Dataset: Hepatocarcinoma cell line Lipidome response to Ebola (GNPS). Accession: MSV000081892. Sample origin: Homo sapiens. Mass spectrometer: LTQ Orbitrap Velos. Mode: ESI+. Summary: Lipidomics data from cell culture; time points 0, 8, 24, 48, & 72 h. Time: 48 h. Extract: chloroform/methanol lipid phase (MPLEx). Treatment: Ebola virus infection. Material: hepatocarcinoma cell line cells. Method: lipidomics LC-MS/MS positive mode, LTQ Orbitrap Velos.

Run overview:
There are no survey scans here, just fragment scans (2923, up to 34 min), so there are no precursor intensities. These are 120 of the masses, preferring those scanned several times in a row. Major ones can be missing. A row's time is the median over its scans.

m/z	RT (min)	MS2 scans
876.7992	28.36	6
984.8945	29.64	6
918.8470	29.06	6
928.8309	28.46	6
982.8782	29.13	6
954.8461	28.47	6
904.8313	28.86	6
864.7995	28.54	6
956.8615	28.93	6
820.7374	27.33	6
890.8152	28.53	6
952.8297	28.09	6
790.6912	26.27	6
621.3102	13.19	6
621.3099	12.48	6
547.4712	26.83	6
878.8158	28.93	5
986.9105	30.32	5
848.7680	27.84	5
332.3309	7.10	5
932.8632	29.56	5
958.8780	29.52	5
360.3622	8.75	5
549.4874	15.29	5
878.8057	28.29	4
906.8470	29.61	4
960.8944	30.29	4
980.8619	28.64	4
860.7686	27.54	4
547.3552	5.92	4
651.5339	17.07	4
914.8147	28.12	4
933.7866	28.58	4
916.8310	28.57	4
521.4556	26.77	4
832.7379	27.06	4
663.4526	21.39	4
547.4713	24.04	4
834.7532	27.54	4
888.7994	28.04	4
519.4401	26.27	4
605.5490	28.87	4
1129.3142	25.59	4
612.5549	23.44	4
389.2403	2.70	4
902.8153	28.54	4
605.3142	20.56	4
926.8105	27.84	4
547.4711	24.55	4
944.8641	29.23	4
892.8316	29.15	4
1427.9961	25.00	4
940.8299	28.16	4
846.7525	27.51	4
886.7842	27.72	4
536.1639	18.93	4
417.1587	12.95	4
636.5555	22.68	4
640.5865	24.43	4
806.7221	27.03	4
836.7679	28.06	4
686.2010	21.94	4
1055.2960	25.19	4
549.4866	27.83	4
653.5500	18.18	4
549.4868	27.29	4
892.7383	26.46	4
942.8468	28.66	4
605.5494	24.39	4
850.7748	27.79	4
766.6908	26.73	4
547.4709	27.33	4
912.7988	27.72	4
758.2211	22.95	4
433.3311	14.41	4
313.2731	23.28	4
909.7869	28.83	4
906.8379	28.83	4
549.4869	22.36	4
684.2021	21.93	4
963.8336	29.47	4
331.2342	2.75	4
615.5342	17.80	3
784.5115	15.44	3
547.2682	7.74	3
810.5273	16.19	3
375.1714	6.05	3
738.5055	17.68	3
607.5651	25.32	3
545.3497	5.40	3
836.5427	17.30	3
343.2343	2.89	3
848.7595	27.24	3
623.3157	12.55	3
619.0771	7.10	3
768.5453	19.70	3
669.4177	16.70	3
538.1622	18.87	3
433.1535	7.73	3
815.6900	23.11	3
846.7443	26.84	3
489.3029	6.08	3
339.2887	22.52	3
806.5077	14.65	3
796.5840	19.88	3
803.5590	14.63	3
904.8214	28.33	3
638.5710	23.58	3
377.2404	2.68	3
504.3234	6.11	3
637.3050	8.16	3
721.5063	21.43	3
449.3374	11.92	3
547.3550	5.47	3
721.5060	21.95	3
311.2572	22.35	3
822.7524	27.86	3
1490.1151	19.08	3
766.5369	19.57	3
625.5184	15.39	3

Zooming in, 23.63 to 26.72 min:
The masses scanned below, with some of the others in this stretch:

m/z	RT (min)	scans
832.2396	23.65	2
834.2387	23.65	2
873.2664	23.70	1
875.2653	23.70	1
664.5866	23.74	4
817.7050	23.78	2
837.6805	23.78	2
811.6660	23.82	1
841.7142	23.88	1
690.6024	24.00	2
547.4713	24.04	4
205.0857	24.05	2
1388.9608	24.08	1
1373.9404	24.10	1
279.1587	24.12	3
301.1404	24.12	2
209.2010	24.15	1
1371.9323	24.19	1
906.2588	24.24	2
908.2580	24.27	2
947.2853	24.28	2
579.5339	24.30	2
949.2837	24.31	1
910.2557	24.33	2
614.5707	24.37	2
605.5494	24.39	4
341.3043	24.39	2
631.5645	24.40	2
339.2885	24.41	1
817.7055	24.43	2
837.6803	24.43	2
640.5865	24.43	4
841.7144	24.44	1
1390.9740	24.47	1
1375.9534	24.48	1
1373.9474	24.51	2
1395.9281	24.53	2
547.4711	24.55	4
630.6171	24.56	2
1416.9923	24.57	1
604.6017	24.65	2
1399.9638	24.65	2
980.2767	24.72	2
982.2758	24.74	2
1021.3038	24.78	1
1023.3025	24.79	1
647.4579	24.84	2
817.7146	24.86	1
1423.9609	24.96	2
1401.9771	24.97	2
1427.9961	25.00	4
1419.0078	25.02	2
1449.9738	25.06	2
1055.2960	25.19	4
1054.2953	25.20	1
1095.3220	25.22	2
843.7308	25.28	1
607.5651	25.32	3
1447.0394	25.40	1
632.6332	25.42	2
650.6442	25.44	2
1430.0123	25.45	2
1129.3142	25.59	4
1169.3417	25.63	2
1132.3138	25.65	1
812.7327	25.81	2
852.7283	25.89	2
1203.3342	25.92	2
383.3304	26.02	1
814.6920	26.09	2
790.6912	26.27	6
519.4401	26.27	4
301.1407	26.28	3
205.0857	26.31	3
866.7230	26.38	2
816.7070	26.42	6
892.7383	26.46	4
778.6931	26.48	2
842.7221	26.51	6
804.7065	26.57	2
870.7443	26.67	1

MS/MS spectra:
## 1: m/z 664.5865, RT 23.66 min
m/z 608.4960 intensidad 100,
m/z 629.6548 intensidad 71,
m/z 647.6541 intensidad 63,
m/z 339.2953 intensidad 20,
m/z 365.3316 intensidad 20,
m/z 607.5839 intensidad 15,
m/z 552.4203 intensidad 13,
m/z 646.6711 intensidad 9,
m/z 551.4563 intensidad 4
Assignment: Tentative composition C41H78NO5+. A better scan would help confirm this. Some main peaks are unassigned, so the spectrum may be mixed.

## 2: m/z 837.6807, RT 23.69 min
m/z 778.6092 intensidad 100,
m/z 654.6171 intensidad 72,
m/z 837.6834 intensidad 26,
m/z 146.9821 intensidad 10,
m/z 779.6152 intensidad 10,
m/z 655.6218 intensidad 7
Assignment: C47H95N2NaO6P+; most likely C47H95N2O6P as [M+Na]+. No structure assigned. Estimated probability 0.92. Likely class: Sphingolipids.
Peaks: 837.6834 C47H95N2NaO6P+ (precursor); 778.6092 C44H86NNaO6P+ (loss of C3H9N); 146.9821 C2H5NaO4P+

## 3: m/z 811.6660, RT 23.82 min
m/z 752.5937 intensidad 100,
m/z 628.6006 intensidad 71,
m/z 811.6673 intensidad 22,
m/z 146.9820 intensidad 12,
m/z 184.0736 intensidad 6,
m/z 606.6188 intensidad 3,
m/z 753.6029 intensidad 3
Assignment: Likely the lipid SM 40:0;O2 (C45H93N2O6P, [M+Na]+). Estimated probability 0.77.
Peaks: 811.6673 C45H93N2NaO6P+ (precursor); 752.5937 C42H84NNaO6P+ (loss of C3H9N); 146.9820 C2H5NaO4P+

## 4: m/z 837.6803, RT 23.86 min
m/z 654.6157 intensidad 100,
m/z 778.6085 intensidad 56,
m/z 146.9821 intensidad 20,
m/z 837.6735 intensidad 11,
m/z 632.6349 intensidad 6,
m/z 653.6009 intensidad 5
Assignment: Likely the lipid SM 42:1;O2 (C47H95N2O6P, [M+Na]+). Estimated probability 0.87.
Peaks: 837.6735 C47H95N2NaO6P+ (precursor); 778.6085 C44H86NNaO6P+ (loss of C3H9N); 654.6157 C42H81NNaO2+ (loss of C5H14NO4P); 632.6349 C42H82NO2+; 146.9821 C2H5NaO4P+

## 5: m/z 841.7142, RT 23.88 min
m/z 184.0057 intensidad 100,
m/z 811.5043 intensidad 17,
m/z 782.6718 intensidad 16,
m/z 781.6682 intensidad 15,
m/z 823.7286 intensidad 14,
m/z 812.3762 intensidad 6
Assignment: Tentative composition C49H98N2O6P+. A better scan would help confirm this.

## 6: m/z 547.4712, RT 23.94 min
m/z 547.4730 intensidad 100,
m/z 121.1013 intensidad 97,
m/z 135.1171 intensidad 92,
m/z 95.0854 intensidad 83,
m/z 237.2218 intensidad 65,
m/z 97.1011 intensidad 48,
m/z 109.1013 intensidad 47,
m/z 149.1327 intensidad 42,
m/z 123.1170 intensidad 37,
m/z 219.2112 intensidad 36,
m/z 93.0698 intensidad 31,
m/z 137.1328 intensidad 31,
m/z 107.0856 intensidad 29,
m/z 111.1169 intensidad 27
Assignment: C35H63O4+; most likely C35H64O5 as [M+H-H2O]+. No structure assigned. Estimated probability 0.92. Likely class: Glycerolipids.
Peaks: 547.4730 C35H63O4+ (precursor); 237.2218 C16H29O+; 219.2112 C16H27+; 149.1327 C11H17+; 137.1328 C10H17+; 135.1171 C10H15+; 123.1170 C9H15+; 121.1013 C9H13+; 111.1169 C8H15+; 109.1013 C8H13+; 107.0856 C8H11+; 97.1011 C7H13+; 95.0854 C7H11+; 93.0698 C7H9+

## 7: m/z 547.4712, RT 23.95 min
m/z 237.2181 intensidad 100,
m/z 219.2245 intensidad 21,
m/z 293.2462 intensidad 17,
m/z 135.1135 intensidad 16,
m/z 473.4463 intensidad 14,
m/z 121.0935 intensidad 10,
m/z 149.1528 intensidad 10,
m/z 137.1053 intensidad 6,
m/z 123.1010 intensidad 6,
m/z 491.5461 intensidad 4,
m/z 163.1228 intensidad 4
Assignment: Tentative composition C35H63O4+.

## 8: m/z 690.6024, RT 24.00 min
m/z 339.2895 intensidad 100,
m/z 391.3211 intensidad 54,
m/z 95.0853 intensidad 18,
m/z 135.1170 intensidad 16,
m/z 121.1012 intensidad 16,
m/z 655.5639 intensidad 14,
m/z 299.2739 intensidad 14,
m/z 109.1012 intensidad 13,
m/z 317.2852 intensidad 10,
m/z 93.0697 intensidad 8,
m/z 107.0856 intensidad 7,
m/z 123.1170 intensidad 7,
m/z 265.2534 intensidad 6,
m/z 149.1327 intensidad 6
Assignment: Fragments are those of a diacylglycerol. Mass fits DG 18:1_22:3, C43H76O5, as [M+NH4]+. Double-bond positions are not determined.
Peaks: 655.5639 C43H75O4+ (loss of H2O + NH3); 391.3211 C25H43O3+; 339.2895 C21H39O3+; 317.2852 C22H37O+; 299.2739 C22H35+; 265.2534 C18H33O+; 149.1327 C11H17+; 135.1170 C10H15+; 123.1170 C9H15+; 121.1012 C9H13+; 109.1012 C8H13+; 107.0856 C8H11+; 95.0853 C7H11+; 93.0697 C7H9+

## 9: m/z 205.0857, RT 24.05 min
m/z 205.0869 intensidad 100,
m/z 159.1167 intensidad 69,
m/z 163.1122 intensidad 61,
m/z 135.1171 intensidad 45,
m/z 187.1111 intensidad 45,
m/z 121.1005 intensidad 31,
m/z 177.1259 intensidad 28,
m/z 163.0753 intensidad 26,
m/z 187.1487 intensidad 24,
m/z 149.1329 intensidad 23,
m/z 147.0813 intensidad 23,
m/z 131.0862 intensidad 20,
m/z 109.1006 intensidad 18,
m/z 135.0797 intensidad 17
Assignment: The ion is C12H13O3+. A better scan would help confirm this.

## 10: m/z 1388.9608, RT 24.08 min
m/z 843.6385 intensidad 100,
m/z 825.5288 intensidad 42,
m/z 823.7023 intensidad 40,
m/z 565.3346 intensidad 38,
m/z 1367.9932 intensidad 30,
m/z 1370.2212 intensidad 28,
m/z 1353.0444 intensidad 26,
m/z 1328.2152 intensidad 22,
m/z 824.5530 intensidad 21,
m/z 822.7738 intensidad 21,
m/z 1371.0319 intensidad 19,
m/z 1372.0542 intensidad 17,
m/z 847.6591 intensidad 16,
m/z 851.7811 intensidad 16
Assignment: Tentative composition C75H140NO17P2+. Another ion of the same compound would help confirm this. Some main peaks are unassigned, so the spectrum may be mixed.

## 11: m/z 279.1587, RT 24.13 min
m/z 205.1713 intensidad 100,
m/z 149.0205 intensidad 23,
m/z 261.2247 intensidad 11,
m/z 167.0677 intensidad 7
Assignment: Tentative composition C16H23O4+. Some main peaks are unassigned, so the spectrum may be mixed.

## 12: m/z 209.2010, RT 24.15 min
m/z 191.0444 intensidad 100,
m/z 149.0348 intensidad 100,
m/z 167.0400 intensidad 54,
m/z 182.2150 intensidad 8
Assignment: The ion is C13H25N2+. A better scan would help confirm this. Some main peaks are unassigned, so the spectrum may be mixed.

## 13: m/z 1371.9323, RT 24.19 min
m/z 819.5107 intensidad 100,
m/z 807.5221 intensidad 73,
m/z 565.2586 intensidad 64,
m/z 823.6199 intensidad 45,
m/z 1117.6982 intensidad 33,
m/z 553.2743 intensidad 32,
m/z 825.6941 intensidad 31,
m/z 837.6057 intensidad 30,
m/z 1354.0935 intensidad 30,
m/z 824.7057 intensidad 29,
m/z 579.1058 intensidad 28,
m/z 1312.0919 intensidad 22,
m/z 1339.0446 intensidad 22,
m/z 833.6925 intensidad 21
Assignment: Tentative composition C75H137O17P2+. Another ion of the same compound would help confirm this. Some main peaks are unassigned, so the spectrum may be mixed.

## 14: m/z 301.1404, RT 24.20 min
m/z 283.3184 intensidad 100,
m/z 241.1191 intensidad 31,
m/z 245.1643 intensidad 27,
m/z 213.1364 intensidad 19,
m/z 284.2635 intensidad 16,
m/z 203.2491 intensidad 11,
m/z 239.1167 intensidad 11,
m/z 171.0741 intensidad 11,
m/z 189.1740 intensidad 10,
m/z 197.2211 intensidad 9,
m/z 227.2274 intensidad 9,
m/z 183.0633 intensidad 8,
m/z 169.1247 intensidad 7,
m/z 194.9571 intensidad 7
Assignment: Tentative composition C16H22NaO4+.

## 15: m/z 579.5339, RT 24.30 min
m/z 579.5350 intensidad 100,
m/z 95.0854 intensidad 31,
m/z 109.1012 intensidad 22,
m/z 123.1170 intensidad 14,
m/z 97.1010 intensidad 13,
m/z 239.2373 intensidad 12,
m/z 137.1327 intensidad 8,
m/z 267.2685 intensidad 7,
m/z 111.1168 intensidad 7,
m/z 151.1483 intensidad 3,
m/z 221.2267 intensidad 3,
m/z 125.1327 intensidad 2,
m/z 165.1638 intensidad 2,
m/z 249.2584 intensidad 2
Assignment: The ion is C37H71O4+. Estimated probability 1.00. Likely class: Glycerolipids.
Peaks: 579.5350 C37H71O4+ (precursor); 267.2685 C18H35O+; 249.2584 C18H33+; 239.2373 C16H31O+; 221.2267 C16H29+; 165.1638 C12H21+; 151.1483 C11H19+; 137.1327 C10H17+; 125.1327 C9H17+; 123.1170 C9H15+; 111.1168 C8H15+; 109.1012 C8H13+; 97.1010 C7H13+; 95.0854 C7H11+

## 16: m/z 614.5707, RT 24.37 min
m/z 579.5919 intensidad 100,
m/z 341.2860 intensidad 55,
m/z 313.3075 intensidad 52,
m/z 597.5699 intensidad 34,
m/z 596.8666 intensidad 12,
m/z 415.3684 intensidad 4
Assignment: Tentative composition C37H76NO5+. A better scan would help confirm this.

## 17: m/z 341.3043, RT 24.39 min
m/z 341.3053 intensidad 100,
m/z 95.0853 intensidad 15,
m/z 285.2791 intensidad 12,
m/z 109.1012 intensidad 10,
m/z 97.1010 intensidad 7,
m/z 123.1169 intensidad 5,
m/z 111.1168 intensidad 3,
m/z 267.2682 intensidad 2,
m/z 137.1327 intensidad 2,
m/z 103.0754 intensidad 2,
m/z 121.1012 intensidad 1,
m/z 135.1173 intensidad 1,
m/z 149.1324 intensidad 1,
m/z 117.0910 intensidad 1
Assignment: The ion is C21H41O3+. Estimated probability 1.00. Likely class: Glycerolipids.
Peaks: 341.3053 C21H41O3+ (precursor); 285.2791 C18H37O2+ (loss of C3H4O); 267.2682 C18H35O+ (loss of C3H6O2); 149.1324 C11H17+; 137.1327 C10H17+; 135.1173 C10H15+; 123.1169 C9H15+; 121.1012 C9H13+; 117.0910 C6H13O2+; 111.1168 C8H15+; 109.1012 C8H13+; 103.0754 C5H11O2+; 97.1010 C7H13+; 95.0853 C7H11+

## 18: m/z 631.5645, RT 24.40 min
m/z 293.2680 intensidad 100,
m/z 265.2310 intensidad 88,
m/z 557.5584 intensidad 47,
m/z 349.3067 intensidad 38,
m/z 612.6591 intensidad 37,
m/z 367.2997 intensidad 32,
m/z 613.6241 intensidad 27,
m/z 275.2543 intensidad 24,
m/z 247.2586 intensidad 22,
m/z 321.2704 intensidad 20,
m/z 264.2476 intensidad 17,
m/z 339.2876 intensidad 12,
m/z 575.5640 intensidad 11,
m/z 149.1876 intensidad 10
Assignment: Tentative composition C41H75O4+. A better scan would help confirm this.

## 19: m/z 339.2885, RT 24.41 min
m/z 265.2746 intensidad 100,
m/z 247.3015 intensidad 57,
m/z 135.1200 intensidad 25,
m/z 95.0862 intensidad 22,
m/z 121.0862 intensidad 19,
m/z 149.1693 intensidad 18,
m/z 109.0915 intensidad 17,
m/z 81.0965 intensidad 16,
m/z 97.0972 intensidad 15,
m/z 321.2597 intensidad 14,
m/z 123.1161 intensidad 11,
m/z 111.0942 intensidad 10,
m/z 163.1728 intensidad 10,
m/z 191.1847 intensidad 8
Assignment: The ion is C21H39O3+. A better scan would help confirm this.

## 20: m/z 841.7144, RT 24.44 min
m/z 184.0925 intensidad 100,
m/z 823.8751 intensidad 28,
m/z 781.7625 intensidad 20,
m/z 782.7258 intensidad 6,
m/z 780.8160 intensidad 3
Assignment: Tentative composition C49H98N2O6P+. A better scan would help confirm this. Some main peaks are unassigned, so the spectrum may be mixed.

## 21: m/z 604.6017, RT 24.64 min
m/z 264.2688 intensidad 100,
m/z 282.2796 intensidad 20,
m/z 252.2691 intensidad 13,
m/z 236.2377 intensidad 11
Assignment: Fragments are those of a ceramide. Mass fits Cer 18:1;O2/22:0, C40H79NO3, as [M+H-H2O]+. Double-bond positions are not determined.
Peaks: 282.2796 C18H36NO+; 264.2688 C18H34N+; 252.2691 C17H34N+; 236.2377 C16H30N+

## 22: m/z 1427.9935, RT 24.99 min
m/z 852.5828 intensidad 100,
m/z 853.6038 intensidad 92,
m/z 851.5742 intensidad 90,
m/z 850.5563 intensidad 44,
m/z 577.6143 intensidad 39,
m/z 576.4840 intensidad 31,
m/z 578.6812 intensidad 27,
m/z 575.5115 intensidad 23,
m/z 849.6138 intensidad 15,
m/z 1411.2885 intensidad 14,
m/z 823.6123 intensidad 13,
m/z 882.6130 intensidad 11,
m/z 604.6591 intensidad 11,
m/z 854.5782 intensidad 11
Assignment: Tentative composition C79H145O17P2+. Some main peaks are unassigned, so the spectrum may be mixed.

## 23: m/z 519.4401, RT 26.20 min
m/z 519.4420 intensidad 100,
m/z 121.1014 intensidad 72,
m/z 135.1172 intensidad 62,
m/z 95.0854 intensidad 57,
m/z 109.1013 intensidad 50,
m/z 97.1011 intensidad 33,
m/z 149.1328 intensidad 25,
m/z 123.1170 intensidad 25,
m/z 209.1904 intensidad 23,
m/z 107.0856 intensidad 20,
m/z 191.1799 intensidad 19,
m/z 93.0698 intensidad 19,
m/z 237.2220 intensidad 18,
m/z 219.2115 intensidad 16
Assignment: The ion is C33H59O4+. Estimated probability 0.96. Likely class: Glycerolipids.
Peaks: 519.4420 C33H59O4+ (precursor); 237.2220 C16H29O+; 219.2115 C16H27+; 209.1904 C14H25O+; 191.1799 C14H23+; 149.1328 C11H17+; 135.1172 C10H15+; 123.1170 C9H15+; 121.1014 C9H13+; 109.1013 C8H13+; 107.0856 C8H11+; 97.1011 C7H13+; 95.0854 C7H11+; 93.0698 C7H9+

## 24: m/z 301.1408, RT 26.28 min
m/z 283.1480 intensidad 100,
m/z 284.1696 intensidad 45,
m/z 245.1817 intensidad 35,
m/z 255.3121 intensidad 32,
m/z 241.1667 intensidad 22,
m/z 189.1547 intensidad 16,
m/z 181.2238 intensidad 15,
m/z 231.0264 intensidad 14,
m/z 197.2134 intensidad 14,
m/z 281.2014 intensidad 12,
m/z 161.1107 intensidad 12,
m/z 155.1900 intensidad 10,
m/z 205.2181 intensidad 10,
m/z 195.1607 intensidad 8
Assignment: Tentative composition C16H22NaO4+. A better scan would help confirm this.

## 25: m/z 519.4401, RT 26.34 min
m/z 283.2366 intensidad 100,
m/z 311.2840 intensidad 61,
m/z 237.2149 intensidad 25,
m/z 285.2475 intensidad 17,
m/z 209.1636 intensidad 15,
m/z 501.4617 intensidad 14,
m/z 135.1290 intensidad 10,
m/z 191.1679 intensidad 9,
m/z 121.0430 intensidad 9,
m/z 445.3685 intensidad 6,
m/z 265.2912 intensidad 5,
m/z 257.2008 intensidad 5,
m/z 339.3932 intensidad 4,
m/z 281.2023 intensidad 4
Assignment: The ion is C33H59O4+. A better scan would help confirm this. Some main peaks are unassigned, so the spectrum may be mixed.

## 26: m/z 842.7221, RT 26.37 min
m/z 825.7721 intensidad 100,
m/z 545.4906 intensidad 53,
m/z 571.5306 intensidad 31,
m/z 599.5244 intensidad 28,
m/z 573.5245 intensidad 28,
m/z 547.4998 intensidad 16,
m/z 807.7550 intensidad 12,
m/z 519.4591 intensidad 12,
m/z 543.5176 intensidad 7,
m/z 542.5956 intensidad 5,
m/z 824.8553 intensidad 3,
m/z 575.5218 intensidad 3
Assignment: Tentative composition C53H96NO6+.

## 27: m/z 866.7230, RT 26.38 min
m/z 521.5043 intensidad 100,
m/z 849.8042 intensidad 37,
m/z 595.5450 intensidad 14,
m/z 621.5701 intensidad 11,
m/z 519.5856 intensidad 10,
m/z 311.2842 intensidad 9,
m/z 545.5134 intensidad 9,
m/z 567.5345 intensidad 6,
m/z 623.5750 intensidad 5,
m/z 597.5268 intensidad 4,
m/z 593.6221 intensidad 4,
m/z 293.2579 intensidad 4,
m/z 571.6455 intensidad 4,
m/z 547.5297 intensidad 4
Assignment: Tentative composition C55H96NO6+. A better scan would help confirm this.

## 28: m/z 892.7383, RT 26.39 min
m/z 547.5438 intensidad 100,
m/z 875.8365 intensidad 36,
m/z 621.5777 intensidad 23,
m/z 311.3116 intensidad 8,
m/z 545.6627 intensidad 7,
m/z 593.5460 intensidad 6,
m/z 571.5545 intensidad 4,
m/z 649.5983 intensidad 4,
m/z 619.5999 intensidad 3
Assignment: Tentative composition C57H98NO6+.
Peaks: 547.5438 C37H71O2+

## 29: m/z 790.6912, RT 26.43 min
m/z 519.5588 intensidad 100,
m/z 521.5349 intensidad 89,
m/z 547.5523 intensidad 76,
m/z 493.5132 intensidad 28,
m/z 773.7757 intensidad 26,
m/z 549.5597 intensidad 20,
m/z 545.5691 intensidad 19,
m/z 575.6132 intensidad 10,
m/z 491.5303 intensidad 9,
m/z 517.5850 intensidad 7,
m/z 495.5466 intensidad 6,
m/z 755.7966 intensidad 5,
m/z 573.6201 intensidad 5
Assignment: The ion is C49H92NO6+. A better scan would help confirm this.

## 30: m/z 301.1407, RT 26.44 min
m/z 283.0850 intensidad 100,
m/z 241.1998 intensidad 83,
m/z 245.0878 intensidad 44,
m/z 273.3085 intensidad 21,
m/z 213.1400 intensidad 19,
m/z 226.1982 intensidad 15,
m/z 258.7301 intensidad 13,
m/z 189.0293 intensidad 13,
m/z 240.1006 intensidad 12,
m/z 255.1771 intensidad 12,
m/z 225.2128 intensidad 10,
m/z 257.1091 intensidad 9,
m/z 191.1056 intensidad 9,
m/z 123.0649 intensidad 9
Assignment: Tentative composition C16H22NaO4+. A better scan would help confirm this.

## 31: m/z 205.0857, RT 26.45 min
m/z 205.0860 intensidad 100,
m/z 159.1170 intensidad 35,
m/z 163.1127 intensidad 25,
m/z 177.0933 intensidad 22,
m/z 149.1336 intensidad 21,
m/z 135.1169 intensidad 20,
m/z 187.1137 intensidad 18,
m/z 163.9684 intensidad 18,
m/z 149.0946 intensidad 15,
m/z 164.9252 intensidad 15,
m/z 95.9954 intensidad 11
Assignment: Tentative composition C12H13O3+. This spectrum alone may not be enough to confirm it.

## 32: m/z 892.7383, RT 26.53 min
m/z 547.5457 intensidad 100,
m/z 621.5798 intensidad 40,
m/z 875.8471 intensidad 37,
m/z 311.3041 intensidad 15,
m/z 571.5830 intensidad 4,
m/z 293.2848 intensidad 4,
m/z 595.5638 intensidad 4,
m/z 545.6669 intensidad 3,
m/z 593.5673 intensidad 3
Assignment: Tentative composition C57H98NO6+.
Peaks: 621.5798 C40H77O4+; 571.5830 C40H75O+; 547.5457 C37H71O2+; 293.2848 C20H37O+

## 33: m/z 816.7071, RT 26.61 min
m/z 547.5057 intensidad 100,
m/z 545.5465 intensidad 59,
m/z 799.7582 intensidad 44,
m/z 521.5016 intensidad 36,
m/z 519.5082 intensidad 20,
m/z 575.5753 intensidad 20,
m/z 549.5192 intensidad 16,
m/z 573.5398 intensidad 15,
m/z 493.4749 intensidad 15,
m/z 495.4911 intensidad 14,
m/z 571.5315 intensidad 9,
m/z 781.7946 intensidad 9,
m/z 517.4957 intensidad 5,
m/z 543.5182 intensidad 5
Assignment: Tentative composition C51H94NO6+.

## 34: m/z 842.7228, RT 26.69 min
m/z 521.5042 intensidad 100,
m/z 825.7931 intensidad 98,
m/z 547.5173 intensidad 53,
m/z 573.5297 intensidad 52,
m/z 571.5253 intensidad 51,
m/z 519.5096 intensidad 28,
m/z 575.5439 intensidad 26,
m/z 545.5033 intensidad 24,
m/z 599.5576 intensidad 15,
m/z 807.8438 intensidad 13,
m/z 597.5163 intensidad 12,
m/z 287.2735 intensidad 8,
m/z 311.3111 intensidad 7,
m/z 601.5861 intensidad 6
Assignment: Tentative composition C53H96NO6+.

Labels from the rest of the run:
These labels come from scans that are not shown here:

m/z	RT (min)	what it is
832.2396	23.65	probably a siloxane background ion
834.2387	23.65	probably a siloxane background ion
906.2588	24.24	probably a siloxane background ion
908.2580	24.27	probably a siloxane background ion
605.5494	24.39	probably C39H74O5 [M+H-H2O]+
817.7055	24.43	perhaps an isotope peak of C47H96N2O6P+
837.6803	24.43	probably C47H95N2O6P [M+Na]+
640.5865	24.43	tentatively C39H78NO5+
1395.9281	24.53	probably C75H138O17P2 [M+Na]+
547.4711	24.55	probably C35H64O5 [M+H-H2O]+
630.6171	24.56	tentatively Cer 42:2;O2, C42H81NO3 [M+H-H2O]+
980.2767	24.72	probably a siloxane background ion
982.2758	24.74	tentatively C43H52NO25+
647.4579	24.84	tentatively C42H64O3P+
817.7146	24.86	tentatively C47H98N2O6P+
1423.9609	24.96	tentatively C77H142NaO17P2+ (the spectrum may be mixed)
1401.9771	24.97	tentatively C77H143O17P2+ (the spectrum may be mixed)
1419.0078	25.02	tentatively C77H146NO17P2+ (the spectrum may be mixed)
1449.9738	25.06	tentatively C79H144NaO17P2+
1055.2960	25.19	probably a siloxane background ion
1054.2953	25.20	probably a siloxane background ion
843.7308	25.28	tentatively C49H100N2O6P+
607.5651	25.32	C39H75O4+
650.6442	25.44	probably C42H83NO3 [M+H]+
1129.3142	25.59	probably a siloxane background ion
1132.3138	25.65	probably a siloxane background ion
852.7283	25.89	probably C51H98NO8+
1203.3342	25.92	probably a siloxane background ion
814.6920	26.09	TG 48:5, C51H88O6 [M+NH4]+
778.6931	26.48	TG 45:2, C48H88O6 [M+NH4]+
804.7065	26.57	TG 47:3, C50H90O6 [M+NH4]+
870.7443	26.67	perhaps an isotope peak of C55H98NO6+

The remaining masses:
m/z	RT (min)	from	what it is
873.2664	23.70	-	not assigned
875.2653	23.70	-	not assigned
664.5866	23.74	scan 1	tentatively C41H78NO5+ (the spectrum may be mixed)
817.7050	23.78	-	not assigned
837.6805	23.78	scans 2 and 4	likely SM 42:1;O2, C47H95N2O6P [M+Na]+
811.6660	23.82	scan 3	likely SM 40:0;O2, C45H93N2O6P [M+Na]+
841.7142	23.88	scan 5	tentatively C49H98N2O6P+
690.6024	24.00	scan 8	DG 18:1_22:3, C43H76O5 [M+NH4]+
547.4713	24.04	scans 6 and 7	probably C35H64O5 [M+H-H2O]+
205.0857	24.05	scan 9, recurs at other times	probably C12H13O3+ (perhaps background, or a peak's tail)
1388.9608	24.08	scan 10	tentatively C75H140NO17P2+ (the spectrum may be mixed)
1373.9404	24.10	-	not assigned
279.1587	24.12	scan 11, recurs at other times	tentatively C16H23O4+ (the spectrum may be mixed) (perhaps background, or a peak's tail)
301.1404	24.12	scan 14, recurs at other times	tentatively C16H22NaO4+ (perhaps background, or a peak's tail)
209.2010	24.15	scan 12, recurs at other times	probably C13H25N2+ (the spectrum may be mixed) (perhaps background, or a peak's tail)
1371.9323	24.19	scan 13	tentatively C75H137O17P2+ (the spectrum may be mixed)
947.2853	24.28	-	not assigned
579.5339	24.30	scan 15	C37H71O4+
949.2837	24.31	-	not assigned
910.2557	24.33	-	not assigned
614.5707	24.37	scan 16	tentatively C37H76NO5+
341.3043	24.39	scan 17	C21H41O3+
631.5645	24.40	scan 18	tentatively C41H75O4+
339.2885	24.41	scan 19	probably C21H39O3+
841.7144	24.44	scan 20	tentatively C49H98N2O6P+ (the spectrum may be mixed)
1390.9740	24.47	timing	probably [M+NH4]+ of the molecule that gives 1395.9281 (C75H138O17P2)
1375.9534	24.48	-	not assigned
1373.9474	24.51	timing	probably [M+H]+ of the molecule that gives 1395.9281 (C75H138O17P2)
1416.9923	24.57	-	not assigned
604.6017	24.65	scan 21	Cer 18:1;O2/22:0, C40H79NO3 [M+H-H2O]+
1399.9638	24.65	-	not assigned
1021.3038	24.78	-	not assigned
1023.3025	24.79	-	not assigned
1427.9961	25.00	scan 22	tentatively C79H145O17P2+ (the spectrum may be mixed)
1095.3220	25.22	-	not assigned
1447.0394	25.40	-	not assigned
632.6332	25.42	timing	probably [M+H-H2O]+ of the molecule that gives 650.6442 (C42H83NO3)
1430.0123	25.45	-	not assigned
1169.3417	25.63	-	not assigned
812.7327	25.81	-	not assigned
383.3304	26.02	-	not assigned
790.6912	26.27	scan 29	probably C49H92NO6+
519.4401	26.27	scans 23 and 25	C33H59O4+
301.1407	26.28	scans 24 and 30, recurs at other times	tentatively C16H22NaO4+ (perhaps background, or a peak's tail)
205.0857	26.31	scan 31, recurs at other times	tentatively C12H13O3+ (perhaps background, or a peak's tail)
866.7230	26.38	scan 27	tentatively C55H96NO6+
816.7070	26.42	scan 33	tentatively C51H94NO6+
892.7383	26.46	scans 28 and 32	tentatively C57H98NO6+
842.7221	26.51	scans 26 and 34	tentatively C53H96NO6+

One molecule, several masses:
- At 24.53 min, 3 masses probably come from one molecule, C75H138O17P2: 1395.9281 [M+Na]+, 1373.9474 [M+H]+ and 1390.9740 [M+NH4]+.
- At 25.44 min, 2 masses probably come from one molecule, C42H83NO3: 650.6442 [M+H]+ and 632.6332 [M+H-H2O]+.